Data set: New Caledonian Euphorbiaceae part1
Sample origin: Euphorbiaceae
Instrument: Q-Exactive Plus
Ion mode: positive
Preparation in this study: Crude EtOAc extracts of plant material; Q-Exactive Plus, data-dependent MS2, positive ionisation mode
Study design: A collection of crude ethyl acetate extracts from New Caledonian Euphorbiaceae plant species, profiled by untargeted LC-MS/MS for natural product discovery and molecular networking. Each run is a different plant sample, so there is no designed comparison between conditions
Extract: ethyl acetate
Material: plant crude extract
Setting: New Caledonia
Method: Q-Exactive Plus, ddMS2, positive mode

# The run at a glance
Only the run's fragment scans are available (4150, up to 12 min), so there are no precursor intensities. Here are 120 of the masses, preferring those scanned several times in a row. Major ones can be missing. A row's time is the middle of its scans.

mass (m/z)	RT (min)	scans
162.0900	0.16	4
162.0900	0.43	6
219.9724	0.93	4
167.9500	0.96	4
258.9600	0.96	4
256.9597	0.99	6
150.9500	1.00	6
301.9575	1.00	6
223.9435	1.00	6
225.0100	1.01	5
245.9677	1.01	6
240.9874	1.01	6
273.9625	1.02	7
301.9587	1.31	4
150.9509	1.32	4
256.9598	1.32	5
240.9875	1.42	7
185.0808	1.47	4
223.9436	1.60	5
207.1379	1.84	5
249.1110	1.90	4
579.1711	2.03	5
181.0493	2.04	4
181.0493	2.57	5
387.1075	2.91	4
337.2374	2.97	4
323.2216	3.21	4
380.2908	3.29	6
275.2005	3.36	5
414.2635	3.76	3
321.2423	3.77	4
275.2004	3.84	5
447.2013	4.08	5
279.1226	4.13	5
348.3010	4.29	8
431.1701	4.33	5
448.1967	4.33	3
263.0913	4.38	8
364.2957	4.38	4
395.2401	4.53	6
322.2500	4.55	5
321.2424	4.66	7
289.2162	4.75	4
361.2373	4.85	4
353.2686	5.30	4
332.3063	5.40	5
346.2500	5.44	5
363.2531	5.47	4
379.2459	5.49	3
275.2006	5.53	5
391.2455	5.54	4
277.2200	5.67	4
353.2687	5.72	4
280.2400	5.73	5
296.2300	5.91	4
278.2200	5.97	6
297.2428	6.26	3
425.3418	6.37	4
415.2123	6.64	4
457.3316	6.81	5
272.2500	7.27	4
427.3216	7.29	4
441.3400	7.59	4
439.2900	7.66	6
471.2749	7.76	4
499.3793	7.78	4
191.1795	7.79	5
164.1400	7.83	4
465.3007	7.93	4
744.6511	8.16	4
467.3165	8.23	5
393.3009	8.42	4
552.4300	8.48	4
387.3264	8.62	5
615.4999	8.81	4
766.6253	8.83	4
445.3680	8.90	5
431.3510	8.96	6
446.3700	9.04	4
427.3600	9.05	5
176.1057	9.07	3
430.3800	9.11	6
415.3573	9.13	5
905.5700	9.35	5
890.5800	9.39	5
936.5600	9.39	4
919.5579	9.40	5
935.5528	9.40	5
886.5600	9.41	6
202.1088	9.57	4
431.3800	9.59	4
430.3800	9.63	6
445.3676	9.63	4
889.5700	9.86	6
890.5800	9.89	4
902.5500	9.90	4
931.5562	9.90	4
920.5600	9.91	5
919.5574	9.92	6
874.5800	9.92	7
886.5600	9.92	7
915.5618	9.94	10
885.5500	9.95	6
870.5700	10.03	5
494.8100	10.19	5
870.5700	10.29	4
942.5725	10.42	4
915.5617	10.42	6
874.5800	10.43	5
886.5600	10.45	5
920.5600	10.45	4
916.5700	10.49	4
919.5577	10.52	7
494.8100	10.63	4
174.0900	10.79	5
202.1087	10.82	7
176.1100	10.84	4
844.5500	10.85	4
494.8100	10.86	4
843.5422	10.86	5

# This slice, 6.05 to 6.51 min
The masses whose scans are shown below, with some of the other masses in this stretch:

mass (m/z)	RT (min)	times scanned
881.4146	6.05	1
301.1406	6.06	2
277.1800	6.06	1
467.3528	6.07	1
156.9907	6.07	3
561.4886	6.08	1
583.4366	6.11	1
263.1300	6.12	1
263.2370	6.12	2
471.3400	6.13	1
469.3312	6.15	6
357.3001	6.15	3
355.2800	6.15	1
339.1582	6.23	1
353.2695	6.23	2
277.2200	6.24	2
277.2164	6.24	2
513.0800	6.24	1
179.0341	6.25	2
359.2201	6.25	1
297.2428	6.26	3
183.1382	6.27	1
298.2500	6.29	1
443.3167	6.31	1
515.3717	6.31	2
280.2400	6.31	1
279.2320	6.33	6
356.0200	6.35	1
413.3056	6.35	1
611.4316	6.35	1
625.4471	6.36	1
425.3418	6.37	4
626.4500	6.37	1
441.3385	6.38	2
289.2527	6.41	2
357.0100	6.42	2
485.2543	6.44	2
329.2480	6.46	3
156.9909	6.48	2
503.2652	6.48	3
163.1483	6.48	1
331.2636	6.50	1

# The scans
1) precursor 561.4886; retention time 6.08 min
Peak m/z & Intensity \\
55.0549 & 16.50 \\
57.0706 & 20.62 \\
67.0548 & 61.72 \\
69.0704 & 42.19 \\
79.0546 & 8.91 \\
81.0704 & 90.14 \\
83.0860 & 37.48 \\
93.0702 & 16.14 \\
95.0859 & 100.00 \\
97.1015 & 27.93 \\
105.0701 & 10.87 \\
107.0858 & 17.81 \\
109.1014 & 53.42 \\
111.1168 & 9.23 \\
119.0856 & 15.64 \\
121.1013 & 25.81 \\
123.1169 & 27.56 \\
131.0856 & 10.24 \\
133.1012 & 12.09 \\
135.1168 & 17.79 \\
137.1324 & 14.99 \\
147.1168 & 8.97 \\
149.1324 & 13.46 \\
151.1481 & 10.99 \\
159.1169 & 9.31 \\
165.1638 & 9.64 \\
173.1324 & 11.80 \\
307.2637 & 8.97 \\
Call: Level 3: C18H32O2 | [2M+H]+ | FA 18:2 or isomer. Compound class: fatty acid.

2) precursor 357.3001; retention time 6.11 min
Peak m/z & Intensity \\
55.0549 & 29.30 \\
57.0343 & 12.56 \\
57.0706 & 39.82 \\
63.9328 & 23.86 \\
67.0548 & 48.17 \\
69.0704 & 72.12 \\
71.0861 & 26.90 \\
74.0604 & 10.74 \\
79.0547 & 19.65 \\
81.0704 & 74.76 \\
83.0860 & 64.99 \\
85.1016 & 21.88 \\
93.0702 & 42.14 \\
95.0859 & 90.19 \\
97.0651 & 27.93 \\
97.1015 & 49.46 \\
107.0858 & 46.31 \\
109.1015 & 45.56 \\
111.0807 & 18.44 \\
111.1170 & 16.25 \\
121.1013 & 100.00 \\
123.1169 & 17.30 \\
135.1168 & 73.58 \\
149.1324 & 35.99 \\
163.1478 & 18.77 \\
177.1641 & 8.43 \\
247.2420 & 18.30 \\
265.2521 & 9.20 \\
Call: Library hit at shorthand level: MG 18:1 | C21H40O4 | [M+H]+. The chain is known only by its carbons and double bonds. Class: monoacylglycerol.

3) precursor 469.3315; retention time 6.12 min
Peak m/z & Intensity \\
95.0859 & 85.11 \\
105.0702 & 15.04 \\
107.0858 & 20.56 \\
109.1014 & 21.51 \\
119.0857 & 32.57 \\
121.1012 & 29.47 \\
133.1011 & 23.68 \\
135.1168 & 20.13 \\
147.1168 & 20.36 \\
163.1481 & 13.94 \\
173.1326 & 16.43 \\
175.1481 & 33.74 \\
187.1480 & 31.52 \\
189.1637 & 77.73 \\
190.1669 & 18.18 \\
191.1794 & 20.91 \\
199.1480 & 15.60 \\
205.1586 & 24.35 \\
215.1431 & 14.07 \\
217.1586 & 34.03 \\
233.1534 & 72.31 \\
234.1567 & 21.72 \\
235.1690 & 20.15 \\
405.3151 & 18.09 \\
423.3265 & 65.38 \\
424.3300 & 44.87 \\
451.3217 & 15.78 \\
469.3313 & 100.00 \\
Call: C30H44O4, [M+H]+: CC1(C(=O)O)CCC2(C)CCC3(C)C(=C2C1)CC(=O)C1C2(C)CCC(=O)C(C)(C)C2CCC13C or an isomer (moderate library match).

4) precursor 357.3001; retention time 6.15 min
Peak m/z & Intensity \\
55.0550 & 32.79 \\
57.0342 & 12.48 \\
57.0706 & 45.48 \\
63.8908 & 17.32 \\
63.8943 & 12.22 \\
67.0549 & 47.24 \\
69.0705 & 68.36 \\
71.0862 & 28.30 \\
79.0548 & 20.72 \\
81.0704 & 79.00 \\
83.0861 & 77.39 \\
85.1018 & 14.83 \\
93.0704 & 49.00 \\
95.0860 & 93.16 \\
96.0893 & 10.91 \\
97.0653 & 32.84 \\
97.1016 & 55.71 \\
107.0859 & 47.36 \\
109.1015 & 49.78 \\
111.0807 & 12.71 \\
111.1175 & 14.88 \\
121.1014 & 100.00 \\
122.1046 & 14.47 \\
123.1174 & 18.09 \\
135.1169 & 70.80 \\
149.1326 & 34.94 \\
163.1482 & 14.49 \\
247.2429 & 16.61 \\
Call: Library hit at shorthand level: MG 18:1 | C21H40O4 | [M+H]+. The chain is known only by its carbons and double bonds.

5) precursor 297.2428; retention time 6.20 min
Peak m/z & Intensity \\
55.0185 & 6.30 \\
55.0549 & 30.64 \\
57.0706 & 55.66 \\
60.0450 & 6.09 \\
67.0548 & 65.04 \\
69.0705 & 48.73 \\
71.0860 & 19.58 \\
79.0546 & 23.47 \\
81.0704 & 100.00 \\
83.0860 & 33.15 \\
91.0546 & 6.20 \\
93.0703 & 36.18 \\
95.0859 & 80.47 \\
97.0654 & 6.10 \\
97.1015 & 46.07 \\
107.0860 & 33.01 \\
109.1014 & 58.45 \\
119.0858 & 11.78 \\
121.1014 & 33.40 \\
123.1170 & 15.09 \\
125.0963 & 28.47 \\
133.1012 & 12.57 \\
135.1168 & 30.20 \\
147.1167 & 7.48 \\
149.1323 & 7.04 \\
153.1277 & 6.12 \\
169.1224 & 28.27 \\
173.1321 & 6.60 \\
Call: C18H32O3, seen as [M+H]+: FA 18:2;O. Compound class: fatty acid.

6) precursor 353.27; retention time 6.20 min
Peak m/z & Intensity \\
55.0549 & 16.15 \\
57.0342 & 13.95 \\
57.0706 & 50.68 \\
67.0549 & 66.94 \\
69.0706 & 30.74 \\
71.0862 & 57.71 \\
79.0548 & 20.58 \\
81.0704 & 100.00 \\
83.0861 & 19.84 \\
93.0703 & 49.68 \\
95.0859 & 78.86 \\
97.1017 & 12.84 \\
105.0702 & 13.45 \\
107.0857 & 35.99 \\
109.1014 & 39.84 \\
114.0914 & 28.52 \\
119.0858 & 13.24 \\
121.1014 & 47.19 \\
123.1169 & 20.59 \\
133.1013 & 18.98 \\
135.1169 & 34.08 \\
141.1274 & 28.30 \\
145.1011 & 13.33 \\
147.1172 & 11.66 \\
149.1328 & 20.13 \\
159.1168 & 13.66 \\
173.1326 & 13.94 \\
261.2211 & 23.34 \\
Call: MG 18:3, C21H36O4, [M+H]+ (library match).

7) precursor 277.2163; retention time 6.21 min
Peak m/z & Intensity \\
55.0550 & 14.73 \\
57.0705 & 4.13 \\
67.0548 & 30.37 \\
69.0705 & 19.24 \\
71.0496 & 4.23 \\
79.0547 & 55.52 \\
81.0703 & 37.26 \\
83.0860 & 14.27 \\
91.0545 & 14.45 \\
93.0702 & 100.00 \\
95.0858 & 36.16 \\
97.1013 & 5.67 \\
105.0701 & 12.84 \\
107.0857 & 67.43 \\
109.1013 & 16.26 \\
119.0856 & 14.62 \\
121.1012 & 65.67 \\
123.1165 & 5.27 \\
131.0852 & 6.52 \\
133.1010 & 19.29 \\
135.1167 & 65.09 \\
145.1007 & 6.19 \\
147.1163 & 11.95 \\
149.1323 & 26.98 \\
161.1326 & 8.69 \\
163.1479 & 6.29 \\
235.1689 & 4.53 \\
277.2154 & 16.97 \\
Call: [M+H-H2O]+ of FA 18:3;O, C18H30O3; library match, given at the level the spectrum supports. (fatty acid)

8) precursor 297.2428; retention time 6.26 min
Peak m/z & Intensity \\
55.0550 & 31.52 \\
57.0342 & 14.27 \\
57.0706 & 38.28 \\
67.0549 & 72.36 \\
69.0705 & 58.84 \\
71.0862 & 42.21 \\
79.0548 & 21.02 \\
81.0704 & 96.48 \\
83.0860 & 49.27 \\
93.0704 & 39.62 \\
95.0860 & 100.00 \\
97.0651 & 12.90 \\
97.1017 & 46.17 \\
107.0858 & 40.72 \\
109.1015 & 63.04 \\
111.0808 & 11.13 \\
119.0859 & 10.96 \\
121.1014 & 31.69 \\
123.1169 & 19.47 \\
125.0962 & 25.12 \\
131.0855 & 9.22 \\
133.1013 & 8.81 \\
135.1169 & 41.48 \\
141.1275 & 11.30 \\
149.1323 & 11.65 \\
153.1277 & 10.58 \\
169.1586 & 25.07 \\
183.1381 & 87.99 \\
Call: Lipid FA 18:2;O (C18H32O3, [M+H]+), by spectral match. Class: fatty acid.

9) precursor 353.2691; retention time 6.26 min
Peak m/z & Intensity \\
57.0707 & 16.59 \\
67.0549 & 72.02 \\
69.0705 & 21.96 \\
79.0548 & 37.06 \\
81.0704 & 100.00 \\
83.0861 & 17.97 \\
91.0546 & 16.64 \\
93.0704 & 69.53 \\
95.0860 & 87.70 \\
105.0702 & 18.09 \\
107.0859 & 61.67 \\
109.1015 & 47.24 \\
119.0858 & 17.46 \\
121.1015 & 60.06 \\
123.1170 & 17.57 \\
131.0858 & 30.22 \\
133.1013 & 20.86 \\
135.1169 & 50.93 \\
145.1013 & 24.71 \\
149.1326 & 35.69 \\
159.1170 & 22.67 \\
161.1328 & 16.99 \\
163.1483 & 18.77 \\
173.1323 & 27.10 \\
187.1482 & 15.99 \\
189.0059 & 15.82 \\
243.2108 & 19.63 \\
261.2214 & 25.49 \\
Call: MG 18:3, C21H36O4, [M+H]+ (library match). (monoacylglycerol)

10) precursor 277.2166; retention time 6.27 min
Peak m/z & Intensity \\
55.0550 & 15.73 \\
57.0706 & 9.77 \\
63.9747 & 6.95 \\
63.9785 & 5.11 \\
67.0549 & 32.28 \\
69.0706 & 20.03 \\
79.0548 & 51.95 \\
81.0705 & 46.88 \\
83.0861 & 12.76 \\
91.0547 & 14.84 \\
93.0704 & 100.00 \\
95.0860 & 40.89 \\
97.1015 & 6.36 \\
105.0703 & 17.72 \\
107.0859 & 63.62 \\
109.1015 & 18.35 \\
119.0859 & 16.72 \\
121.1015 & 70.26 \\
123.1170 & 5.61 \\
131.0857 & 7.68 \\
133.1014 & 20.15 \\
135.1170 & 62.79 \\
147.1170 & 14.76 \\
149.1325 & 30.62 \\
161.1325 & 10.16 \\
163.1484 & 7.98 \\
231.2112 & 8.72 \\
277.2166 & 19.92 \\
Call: FA 18:3;O, C18H30O3, [M+H-H2O]+ (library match).

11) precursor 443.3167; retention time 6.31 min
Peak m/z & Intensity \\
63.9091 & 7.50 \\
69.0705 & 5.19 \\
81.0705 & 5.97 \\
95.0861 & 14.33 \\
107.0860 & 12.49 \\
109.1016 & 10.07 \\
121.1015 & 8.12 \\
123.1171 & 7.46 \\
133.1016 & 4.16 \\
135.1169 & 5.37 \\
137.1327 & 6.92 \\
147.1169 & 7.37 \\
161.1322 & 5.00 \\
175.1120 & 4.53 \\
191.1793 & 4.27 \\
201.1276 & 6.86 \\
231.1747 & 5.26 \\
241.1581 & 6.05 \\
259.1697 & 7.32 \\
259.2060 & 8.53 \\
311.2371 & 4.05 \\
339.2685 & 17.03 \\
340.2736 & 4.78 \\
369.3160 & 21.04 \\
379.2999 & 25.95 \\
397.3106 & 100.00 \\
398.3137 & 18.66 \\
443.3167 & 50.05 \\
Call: Fragments with one fitting formula: 137.1327 C10H17+, 109.1016 C8H13+, 107.0860 C8H11+, 95.0861 C7H11+, 81.0705 C6H9+.

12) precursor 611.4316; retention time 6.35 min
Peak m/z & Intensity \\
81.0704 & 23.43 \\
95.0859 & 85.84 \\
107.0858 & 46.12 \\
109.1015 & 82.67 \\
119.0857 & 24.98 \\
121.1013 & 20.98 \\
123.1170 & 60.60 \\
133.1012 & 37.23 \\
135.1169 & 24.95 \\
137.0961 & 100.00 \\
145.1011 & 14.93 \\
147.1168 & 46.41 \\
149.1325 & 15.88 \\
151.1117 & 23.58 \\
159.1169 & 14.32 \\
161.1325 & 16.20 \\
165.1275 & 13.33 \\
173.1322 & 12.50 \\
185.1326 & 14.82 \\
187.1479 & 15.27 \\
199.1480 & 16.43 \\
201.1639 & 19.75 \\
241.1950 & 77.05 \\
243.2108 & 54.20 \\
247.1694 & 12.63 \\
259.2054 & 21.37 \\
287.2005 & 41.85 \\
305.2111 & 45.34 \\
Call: Fragments with one fitting formula: 137.0961 C9H13O+, 119.0857 C9H11+, 109.1015 C8H13+, 107.0858 C8H11+, 95.0859 C7H11+.

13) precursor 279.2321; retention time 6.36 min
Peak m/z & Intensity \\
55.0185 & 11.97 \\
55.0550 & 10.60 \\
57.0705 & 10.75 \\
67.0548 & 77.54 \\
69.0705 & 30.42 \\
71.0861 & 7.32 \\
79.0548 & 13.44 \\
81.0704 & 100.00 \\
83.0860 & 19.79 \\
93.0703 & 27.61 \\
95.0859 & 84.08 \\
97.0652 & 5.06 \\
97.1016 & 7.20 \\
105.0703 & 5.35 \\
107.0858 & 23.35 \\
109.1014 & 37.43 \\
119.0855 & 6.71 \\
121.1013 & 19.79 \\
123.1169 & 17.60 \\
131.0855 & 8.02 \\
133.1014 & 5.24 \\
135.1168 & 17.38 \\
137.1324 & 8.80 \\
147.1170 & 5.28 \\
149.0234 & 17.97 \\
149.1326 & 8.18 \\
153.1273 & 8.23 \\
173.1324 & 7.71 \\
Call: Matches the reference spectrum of FA 18:2;O: C18H32O3, ion [M+H-H2O]+.

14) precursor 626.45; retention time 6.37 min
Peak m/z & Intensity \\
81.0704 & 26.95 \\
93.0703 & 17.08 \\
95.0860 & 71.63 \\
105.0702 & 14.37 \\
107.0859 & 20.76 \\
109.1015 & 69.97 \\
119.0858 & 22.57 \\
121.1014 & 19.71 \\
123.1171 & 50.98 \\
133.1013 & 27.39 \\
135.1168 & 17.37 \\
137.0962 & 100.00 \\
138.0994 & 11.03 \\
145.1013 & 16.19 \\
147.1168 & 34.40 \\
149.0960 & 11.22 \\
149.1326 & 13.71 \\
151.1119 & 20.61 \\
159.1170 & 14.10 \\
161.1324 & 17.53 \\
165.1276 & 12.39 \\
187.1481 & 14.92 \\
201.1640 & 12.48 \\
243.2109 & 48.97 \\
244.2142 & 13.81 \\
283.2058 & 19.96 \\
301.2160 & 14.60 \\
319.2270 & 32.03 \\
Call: Fragments with one fitting formula: 137.0962 C9H13O+, 119.0858 C9H11+, 109.1015 C8H13+, 95.0860 C7H11+, 81.0704 C6H9+.

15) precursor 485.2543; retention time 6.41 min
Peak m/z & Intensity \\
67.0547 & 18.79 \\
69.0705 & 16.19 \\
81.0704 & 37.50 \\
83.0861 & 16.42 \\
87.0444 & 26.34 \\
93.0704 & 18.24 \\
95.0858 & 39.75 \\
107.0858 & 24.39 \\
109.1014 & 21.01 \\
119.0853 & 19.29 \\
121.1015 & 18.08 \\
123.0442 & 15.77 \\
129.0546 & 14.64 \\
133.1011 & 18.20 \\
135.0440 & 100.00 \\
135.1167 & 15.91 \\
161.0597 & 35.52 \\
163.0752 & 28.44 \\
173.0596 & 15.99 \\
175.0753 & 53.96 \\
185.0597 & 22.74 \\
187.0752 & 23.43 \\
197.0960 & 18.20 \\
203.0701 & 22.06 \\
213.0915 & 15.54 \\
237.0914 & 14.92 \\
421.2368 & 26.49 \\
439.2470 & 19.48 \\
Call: Fragments with one fitting formula: 109.1014 C8H13+, 107.0858 C8H11+, 95.0858 C7H11+, 87.0444 C4H7O2+, 81.0704 C6H9+.

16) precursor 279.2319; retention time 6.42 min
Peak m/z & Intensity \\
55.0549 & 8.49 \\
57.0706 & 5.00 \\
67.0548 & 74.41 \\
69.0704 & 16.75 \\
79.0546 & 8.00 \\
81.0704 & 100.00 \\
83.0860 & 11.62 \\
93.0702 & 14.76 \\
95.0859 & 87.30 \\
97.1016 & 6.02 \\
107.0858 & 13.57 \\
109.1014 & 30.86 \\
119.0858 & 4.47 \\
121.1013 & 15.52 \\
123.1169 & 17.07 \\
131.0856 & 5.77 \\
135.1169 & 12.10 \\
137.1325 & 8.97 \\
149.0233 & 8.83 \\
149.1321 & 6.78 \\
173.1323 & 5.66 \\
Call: Lipid FA 18:2;O (C18H32O3, [M+H-H2O]+), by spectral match.

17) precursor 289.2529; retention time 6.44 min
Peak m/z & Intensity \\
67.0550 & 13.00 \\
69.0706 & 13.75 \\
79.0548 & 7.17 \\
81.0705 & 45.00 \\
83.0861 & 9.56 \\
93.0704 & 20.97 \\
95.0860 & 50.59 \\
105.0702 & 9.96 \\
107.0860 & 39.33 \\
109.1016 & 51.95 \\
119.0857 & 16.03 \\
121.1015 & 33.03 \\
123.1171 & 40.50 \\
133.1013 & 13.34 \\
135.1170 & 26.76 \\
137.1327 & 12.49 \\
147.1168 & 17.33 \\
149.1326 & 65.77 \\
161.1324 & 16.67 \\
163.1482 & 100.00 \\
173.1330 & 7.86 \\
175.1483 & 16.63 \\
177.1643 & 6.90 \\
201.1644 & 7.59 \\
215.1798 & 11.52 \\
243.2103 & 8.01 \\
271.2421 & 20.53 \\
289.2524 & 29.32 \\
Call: [M+H-H2O]+ of C20H34O2; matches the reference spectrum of CC(CCC=C(C)CO)C1CCC(C)C12CC=C(C)C(O)C2.

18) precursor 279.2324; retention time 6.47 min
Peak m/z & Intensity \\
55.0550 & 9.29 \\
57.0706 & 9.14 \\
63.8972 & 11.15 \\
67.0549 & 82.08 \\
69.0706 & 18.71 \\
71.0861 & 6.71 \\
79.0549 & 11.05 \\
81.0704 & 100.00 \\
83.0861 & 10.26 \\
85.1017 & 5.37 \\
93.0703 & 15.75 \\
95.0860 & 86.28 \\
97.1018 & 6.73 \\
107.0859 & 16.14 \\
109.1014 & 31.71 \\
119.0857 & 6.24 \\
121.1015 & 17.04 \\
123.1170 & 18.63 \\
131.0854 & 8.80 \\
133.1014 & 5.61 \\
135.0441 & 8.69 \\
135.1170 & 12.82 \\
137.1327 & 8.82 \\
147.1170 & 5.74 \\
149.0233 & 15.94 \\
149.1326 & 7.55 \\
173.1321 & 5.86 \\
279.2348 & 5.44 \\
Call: FA 18:2;O, C18H32O3, [M+H-H2O]+ (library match). (fatty acid)

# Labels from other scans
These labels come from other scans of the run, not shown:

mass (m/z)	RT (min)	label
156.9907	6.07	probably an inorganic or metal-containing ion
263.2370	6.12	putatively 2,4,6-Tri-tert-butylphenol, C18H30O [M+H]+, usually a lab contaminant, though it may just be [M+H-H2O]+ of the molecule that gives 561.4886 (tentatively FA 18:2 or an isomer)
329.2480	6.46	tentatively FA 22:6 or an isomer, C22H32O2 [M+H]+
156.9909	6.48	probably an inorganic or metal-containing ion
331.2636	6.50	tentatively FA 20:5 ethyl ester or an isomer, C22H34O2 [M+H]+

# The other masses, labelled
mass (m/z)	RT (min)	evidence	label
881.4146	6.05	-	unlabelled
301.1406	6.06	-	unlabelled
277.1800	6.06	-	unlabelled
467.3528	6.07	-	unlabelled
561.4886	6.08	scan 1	tentatively FA 18:2 or an isomer, C18H32O2 [2M+H]+
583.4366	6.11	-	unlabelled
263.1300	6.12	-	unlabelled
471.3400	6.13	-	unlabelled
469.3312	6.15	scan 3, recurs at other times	tentatively CC1(C(=O)O)CCC2(C)CCC3(C)C(=C2C1)CC(=O)C1C2(C)CCC(=O)C(C)(C)C2CCC13C or an isomer, C30H44O4 [M+H]+ (perhaps background, or a peak's tail)
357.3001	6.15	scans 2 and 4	putatively MG 18:1, C21H40O4 [M+H]+
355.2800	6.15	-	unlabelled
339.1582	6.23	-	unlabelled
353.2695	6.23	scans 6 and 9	putatively MG 18:3, C21H36O4 [M+H]+
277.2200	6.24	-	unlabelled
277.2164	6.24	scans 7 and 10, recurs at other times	putatively FA 18:3;O, C18H30O3 [M+H-H2O]+ (perhaps background, or a peak's tail)
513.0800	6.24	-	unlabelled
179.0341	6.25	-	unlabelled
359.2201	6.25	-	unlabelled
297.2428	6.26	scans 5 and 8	putatively FA 18:2;O, C18H32O3 [M+H]+
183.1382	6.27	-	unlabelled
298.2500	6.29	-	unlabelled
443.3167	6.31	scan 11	unlabelled
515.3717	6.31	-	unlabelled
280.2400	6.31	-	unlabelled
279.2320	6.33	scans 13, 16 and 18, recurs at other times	putatively FA 18:2;O, C18H32O3 [M+H-H2O]+ (perhaps background, or a peak's tail)
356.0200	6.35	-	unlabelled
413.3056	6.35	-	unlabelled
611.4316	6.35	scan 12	unlabelled
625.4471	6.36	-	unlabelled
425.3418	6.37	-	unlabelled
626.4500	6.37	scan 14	unlabelled
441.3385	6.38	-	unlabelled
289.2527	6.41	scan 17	putatively CC(=CCCC(C)C1CCC(C)C12CC=C(C)C(O)C2)CO, C20H34O2 [M+H-H2O]+
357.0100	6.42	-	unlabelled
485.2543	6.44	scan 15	unlabelled
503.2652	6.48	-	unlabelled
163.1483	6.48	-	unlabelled